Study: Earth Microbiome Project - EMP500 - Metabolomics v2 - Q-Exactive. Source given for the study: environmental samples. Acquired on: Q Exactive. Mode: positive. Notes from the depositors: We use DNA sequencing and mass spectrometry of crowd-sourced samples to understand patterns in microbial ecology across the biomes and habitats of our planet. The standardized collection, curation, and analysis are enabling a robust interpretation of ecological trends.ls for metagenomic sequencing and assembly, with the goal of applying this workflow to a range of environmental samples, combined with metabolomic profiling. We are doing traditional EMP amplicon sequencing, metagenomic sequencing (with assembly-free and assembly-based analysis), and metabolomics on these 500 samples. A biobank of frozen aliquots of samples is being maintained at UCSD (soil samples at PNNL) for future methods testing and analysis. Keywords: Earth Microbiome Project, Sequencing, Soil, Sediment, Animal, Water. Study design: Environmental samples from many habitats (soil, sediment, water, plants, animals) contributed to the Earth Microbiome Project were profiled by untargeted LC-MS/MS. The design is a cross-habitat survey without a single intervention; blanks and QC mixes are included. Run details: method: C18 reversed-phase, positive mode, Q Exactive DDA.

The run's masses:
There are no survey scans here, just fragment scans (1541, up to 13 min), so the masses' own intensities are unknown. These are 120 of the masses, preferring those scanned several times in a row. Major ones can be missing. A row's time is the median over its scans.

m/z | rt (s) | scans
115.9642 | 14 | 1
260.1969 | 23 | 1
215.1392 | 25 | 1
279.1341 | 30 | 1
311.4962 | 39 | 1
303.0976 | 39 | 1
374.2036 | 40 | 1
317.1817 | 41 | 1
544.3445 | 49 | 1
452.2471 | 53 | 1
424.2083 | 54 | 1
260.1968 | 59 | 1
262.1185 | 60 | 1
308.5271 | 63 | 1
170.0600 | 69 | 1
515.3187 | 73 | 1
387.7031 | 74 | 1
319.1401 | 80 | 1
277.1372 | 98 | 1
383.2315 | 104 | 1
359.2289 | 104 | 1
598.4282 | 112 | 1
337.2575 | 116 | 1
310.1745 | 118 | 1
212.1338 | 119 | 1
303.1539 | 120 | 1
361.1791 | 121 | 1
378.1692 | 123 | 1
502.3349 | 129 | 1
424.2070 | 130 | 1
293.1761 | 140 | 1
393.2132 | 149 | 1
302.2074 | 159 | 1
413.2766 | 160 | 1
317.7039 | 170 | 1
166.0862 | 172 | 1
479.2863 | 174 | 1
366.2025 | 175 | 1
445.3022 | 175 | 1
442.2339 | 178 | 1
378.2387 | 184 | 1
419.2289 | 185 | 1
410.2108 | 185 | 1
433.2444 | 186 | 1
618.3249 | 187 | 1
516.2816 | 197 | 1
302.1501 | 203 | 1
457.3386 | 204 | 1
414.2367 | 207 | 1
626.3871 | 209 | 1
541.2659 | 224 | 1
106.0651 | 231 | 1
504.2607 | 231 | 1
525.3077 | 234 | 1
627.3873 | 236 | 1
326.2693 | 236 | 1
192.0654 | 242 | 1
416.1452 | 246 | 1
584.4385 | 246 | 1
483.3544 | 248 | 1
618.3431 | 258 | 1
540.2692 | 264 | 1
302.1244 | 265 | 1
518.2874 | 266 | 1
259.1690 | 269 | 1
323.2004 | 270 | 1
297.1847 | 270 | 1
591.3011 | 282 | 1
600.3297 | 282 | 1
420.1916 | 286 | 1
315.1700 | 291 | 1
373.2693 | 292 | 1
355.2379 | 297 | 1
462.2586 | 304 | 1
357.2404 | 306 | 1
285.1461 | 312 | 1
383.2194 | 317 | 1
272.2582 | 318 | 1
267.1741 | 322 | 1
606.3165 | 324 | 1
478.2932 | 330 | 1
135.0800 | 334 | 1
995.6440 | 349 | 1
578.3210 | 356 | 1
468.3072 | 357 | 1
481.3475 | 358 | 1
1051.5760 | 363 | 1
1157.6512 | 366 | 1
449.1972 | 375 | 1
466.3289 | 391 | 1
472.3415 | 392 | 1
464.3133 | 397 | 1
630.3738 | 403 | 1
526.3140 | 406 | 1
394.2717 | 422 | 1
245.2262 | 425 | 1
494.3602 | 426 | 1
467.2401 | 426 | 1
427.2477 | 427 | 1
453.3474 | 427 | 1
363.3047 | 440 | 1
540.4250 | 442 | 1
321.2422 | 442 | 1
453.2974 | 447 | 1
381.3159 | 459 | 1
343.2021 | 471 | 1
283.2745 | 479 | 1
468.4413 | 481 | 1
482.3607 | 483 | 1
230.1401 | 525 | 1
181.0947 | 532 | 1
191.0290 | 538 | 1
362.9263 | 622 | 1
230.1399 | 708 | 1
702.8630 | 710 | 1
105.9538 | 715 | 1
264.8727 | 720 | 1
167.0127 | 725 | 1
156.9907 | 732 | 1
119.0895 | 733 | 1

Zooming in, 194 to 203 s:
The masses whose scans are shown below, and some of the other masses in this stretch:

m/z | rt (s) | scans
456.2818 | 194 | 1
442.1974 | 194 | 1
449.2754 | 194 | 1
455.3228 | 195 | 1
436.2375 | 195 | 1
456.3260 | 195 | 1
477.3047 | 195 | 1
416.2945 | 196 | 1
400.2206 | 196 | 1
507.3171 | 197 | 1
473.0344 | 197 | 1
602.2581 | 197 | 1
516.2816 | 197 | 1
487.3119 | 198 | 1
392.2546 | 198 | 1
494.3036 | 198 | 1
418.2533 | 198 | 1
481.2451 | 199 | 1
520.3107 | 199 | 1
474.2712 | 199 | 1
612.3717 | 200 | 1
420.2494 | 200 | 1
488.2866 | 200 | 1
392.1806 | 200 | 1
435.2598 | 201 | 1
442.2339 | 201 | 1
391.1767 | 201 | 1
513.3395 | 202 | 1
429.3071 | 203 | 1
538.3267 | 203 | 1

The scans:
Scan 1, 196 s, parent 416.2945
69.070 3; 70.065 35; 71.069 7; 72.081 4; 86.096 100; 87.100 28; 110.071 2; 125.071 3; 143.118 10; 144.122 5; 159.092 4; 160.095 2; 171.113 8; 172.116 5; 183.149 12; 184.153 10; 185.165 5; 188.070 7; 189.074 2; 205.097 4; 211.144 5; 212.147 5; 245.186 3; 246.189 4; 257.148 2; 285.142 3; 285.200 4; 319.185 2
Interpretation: Likely formula C20H38N4O5 ([M+H]+, ion C20H39N4O5+). The selected precursor is its M+1 isotope peak. Estimated probability 0.90.

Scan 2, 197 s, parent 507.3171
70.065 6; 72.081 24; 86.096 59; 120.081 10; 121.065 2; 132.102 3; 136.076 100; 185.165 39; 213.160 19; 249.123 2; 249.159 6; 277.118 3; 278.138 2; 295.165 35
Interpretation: Likely formula C26H42N4O6 ([M+H]+, ion C26H43N4O6+). Estimated probability 1.00. Likely class: Polypeptides.
Annotated peaks:
- 70.065 = C4H8N+
- 72.081 = C4H10N+
- 86.096 = C5H12N+
- 120.081 = C8H10N+
- 136.076 = C8H10NO+
- 185.165 = C10H21N2O+
- 213.160 = C11H21N2O2+
- 249.159 = C14H21N2O2+
- 295.165 = C15H23N2O4+

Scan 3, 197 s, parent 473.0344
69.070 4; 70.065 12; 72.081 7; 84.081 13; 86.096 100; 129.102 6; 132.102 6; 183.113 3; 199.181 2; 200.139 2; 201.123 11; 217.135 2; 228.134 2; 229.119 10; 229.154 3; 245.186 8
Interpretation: Fragments with one fitting formula: 132.102 C6H14NO2+, 129.102 C6H13N2O+, 86.096 C5H12N+, 84.081 C5H10N+, 72.081 C4H10N+, 70.065 C4H8N+. Formula: undetermined. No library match.

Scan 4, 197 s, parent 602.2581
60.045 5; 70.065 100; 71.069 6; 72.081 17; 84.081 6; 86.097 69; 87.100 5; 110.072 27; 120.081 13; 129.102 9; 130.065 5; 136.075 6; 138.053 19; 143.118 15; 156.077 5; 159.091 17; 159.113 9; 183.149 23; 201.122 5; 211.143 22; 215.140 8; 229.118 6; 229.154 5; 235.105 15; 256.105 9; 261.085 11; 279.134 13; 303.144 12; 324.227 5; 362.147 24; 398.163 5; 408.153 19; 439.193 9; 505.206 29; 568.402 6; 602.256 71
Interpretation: Fragments with one fitting formula: 159.113 C7H15N2O2+, 159.091 C10H11N2+, 143.118 C7H15N2O+, 129.102 C6H13N2O+, 120.081 C8H10N+, 110.072 C5H8N3+, 86.097 C5H12N+, 84.081 C5H10N+, 72.081 C4H10N+, 70.065 C4H8N+. Formula: undetermined. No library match.

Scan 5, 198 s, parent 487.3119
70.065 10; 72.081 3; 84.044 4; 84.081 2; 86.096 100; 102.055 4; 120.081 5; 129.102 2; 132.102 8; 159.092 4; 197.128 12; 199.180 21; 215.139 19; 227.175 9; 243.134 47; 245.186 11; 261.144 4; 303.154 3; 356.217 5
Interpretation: Likely formula C23H42N4O7 ([M+H]+, ion C23H43N4O7+). Estimated probability 0.95.
Annotated peaks:
- 70.065 = C4H8N+
- 86.096 = C5H12N+
- 102.055 = C4H8NO2+
- 120.081 = C8H10N+
- 132.102 = C6H14NO2+
- 197.128 = C10H17N2O2+
- 199.180 = C11H23N2O+
- 215.139 = C10H19N2O3+
- 227.175 = C12H23N2O2+
- 243.134 = C11H19N2O4+
- 245.186 = C12H25N2O3+
- 356.217 = C17H30N3O5+ loss of C6H13NO2

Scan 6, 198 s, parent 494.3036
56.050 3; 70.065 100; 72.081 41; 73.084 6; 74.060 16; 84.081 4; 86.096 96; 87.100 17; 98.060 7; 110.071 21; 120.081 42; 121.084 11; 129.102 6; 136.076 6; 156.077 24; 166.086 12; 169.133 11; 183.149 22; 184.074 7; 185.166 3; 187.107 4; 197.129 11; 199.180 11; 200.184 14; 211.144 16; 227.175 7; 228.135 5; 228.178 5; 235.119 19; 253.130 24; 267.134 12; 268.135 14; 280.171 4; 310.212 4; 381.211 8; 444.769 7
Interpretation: Fragments with one fitting formula: 169.133 C9H17N2O+, 156.077 C6H10N3O2+, 136.076 C8H10NO+, 129.102 C6H13N2O+, 120.081 C8H10N+, 110.071 C5H8N3+, 98.060 C5H8NO+, 86.096 C5H12N+, 74.060 C3H8NO+, 72.081 C4H10N+, 70.065 C4H8N+. Formula: undetermined. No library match.

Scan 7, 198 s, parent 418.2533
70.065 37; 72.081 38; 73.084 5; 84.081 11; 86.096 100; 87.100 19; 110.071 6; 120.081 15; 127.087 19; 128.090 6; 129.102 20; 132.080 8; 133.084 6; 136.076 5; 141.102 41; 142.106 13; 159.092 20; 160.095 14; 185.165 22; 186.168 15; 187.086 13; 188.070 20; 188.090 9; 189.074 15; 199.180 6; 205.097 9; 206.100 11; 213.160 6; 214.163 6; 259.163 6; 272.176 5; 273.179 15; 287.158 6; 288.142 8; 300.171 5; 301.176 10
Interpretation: Likely formula C22H32N4O4 ([M+H]+, ion C22H33N4O4+). The selected precursor is its M+1 isotope peak. Estimated probability 0.76.

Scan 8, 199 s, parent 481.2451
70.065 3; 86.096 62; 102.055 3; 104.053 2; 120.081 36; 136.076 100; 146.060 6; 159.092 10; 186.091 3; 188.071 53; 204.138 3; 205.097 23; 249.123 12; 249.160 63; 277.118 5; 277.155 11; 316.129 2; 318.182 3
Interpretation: Likely formula C26H32N4O5 ([M+H]+, ion C26H33N4O5+). Estimated probability 0.99.
Ranked candidates for C26H32N4O5 [M+H]+:
- CCC(C)C(NC(=O)C(N)Cc1ccc(O)cc1)C(=O)NC(Cc1c[nH]c2ccccc12)C(=O)O, p=0.49
- CC(C)CC(NC(=O)C(N)Cc1ccc(O)cc1)C(=O)NC(Cc1c[nH]c2ccccc12)C(=O)O, p=0.06
- not listed, p=0.45
Annotated peaks:
- 86.096 = C5H12N+
- 120.081 = C8H10N+
- 136.076 = C8H10NO+
- 146.060 = C9H8NO+
- 159.092 = C10H11N2+
- 188.071 = C11H10NO2+
- 205.097 = C11H13N2O2+
- 249.123 = C13H17N2O3+
- 249.160 = C14H21N2O2+
- 277.118 = C14H17N2O4+
- 277.155 = C15H21N2O3+

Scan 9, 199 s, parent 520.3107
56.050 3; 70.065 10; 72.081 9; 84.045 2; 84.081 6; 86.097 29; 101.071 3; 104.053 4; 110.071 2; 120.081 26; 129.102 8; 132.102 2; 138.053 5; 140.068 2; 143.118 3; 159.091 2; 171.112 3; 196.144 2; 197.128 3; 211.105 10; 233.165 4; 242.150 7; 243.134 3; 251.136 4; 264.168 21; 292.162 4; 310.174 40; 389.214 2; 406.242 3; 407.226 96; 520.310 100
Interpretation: Fragments with one fitting formula: 129.102 C6H13N2O+, 120.081 C8H10N+, 86.097 C5H12N+, 84.081 C5H10N+, 72.081 C4H10N+, 70.065 C4H8N+. Formula: undetermined. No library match.

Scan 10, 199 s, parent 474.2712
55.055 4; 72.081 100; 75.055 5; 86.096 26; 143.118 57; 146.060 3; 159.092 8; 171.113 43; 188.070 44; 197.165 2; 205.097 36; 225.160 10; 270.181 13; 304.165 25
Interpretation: Likely formula C24H35N5O5 ([M+H]+, ion C24H36N5O5+). Estimated probability 1.00. Likely class: Polypeptides.
Ranked candidates for C24H35N5O5 [M+H]+:
- CCC(C)C(NC(=O)CN)C(=O)NC(C(=O)NC(Cc1c[nH]c2ccccc12)C(=O)O)C(C)C (in silico), p=0.19
- not listed, p=0.81
Annotated peaks:
- 72.081 = C4H10N+
- 75.055 = C2H7N2O+
- 86.096 = C5H12N+
- 143.118 = C7H15N2O+
- 159.092 = C10H11N2+
- 171.113 = C8H15N2O2+
- 188.070 = C11H10NO2+
- 205.097 = C11H13N2O2+
- 225.160 = C12H21N2O2+
- 270.181 = C13H24N3O3+
- 304.165 = C16H22N3O3+ loss of C8H14N2O2

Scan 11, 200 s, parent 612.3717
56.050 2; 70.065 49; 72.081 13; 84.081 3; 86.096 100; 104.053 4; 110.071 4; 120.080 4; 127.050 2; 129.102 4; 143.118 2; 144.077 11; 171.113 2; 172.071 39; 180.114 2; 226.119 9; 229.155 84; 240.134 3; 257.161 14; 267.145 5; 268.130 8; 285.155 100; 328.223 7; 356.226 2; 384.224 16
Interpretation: Likely formula C28H49N7O8 ([M+H]+, ion C28H50N7O8+). Estimated probability 0.98.
Annotated peaks:
- 70.065 = C4H8N+
- 72.081 = C4H10N+
- 86.096 = C5H12N+
- 110.071 = C5H8N3+
- 144.077 = C5H10N3O2+
- 172.071 = C6H10N3O3+
- 226.119 = C10H16N3O3+
- 229.155 = C11H21N2O3+
- 257.161 = C11H21N4O3+
- 268.130 = C13H14N7+
- 285.155 = C12H21N4O4+
- 384.224 = C17H30N5O5+

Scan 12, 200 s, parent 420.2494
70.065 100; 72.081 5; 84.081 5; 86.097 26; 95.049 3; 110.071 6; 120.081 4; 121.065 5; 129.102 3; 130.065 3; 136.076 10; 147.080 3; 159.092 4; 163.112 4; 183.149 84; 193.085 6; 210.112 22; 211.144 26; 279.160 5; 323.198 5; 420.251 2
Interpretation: Likely formula C22H33N3O5 ([M+H]+, ion C22H34N3O5+). Estimated probability 0.99.
Ranked candidates for C22H33N3O5 [M+H]+:
- CCOC(=O)C(Cc1ccc(O)cc1)NC(=O)C(NC(=O)C1CCCN1)C(C)CC (in silico), p=0.20
- not listed, p=0.80
Annotated peaks:
- 70.065 = C4H8N+
- 72.081 = C4H10N+
- 84.081 = C5H10N+
- 86.097 = C5H12N+
- 110.071 = C5H8N3+
- 120.081 = C8H10N+
- 121.065 = C8H9O+
- 136.076 = C8H10NO+
- 183.149 = C10H19N2O+
- 193.085 = C11H13O3+
- 210.112 = C11H16NO3+
- 211.144 = C11H19N2O2+
- 279.160 = C16H23O4+ loss of C6H11N3O
- 420.251 = precursor

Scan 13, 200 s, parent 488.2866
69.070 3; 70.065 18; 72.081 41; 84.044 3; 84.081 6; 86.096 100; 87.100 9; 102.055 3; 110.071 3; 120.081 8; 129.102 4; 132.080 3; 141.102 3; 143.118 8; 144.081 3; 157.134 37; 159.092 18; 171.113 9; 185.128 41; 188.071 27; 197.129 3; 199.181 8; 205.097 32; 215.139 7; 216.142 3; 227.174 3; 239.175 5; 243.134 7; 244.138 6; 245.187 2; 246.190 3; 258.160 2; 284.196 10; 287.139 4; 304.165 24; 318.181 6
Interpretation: Likely formula C25H37N5O5 ([M+H]+, ion C25H38N5O5+). Estimated probability 0.96. Likely class: Polypeptides.
Annotated peaks:
- 70.065 = C4H8N+
- 72.081 = C4H10N+
- 84.081 = C5H10N+
- 86.096 = C5H12N+
- 120.081 = C8H10N+
- 129.102 = C6H13N2O+
- 143.118 = C7H15N2O+
- 157.134 = C8H17N2O+
- 159.092 = C10H11N2+
- 171.113 = C8H15N2O2+
- 185.128 = C9H17N2O2+
- 188.071 = C11H10NO2+
- 199.181 = C11H23N2O+
- 205.097 = C11H13N2O2+
- 215.139 = C10H19N2O3+
- 239.175 = C13H23N2O2+
- 243.134 = C11H19N2O4+
- 284.196 = C14H26N3O3+
- 287.139 = C16H19N2O3+
- 304.165 = C16H22N3O3+ loss of C9H16N2O2
- 318.181 = C17H24N3O3+ loss of C8H14N2O2

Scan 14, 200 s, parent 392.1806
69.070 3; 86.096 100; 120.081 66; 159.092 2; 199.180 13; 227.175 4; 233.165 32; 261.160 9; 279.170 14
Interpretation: Likely H-trp-trp-oh, NC(Cc1c[nH]c2ccccc12)C(=O)NC(Cc1c[nH]c2ccccc12)C(=O)O or a close isomer (C22H22N4O3, [M+H]+). The selected precursor is its M+1 isotope peak. Estimated probability 0.74.

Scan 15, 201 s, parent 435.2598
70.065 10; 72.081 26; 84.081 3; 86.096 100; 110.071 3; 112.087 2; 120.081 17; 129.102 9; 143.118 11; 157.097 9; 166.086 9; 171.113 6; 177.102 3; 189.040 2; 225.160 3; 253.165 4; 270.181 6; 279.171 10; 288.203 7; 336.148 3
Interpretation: Likely formula C22H34N4O5 ([M+H]+, ion C22H35N4O5+). Estimated probability 0.99.
Ranked candidates for C22H34N4O5 [M+H]+:
- CC(C)CC(NC(=O)CNC(=O)C(N)C(C)C)C(=O)NC(Cc1ccccc1)C(=O)O (in silico), p=0.14
- not listed, p=0.86
Annotated peaks:
- 70.065 = C4H8N+
- 72.081 = C4H10N+
- 86.096 = C5H12N+
- 120.081 = C8H10N+
- 129.102 = C6H13N2O+
- 143.118 = C7H15N2O+
- 157.097 = C7H13N2O2+
- 166.086 = C9H12NO2+
- 171.113 = C8H15N2O2+
- 253.165 = C12H21N4O2+ loss of C10H14O3
- 270.181 = C13H24N3O3+ loss of C9H11NO2
- 279.171 = C15H23N2O3+ loss of C7H12N2O2

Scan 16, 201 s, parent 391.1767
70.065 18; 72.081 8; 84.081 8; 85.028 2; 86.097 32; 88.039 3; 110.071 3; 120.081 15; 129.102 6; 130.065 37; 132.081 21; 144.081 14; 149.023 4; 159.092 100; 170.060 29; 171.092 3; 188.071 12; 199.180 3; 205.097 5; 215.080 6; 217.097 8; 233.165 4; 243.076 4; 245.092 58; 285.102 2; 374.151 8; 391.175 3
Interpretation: Putatively H-trp-trp-oh (C22H22N4O3, [M+H]+): NC(Cc1c[nH]c2ccccc12)C(=O)NC(Cc1c[nH]c2ccccc12)C(=O)O.
Annotated peaks:
- 70.065 = C4H8N+
- 84.081 = C5H10N+
- 86.097 = C5H12N+
- 120.081 = C8H10N+
- 130.065 = C9H8N+ indolylmethyl (quinolinium)
- 132.081 = C9H10N+ (piece *Cc1c[nH]c2ccccc12)
- 144.081 = C10H10N+
- 149.023 = C8H5O3+
- 159.092 = C10H11N2+ tryptophan immonium
- 170.060 = C11H8NO+
- 171.092 = C11H11N2+
- 188.071 = C11H10NO2+ (piece *C(Cc1c[nH]c2ccccc12)C(=O)O)
- 205.097 = C11H13N2O2+ (piece *NC(Cc1c[nH]c2ccccc12)C(=O)O)
- 217.097 = C12H13N2O2+ loss of C10H10N2O
- 243.076 = C13H11N2O3+ loss of C9H12N2
- 245.092 = C13H13N2O3+ loss of C9H10N2
- 285.102 = C19H13N2O+ loss of C3H10N2O2
- 374.151 = C22H20N3O3+ loss of NH3
- 391.175 = precursor

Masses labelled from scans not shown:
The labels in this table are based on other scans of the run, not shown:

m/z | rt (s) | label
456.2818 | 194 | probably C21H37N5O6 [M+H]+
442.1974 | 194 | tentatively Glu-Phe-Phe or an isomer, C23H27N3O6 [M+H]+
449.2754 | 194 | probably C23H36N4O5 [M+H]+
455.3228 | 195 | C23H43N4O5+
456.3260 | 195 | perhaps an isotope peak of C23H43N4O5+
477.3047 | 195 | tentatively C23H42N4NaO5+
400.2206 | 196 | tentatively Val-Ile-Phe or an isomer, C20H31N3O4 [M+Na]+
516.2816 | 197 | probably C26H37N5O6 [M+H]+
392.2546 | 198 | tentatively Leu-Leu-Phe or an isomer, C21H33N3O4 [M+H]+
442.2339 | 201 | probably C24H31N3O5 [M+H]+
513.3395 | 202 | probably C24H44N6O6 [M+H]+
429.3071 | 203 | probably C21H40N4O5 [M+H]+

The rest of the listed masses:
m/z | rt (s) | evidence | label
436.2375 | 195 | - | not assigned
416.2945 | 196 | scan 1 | perhaps an isotope peak of C20H39N4O5+
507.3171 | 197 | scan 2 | probably C26H42N4O6 [M+H]+
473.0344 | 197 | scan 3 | not assigned
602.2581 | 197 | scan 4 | not assigned
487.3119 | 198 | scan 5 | probably C23H42N4O7 [M+H]+
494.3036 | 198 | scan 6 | not assigned
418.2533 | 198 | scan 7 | perhaps an isotope peak of C22H33N4O4+
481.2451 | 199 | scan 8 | probably C26H32N4O5 [M+H]+
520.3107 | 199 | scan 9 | not assigned
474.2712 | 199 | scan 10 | probably C24H35N5O5 [M+H]+
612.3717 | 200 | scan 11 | probably C28H49N7O8 [M+H]+
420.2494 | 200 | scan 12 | probably C22H33N3O5 [M+H]+
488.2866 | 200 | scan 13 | probably C25H37N5O5 [M+H]+
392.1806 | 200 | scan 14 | perhaps an isotope peak of C22H23N4O3+
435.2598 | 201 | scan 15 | probably C22H34N4O5 [M+H]+
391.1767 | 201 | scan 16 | putatively H-trp-trp-oh, C22H22N4O3 [M+H]+
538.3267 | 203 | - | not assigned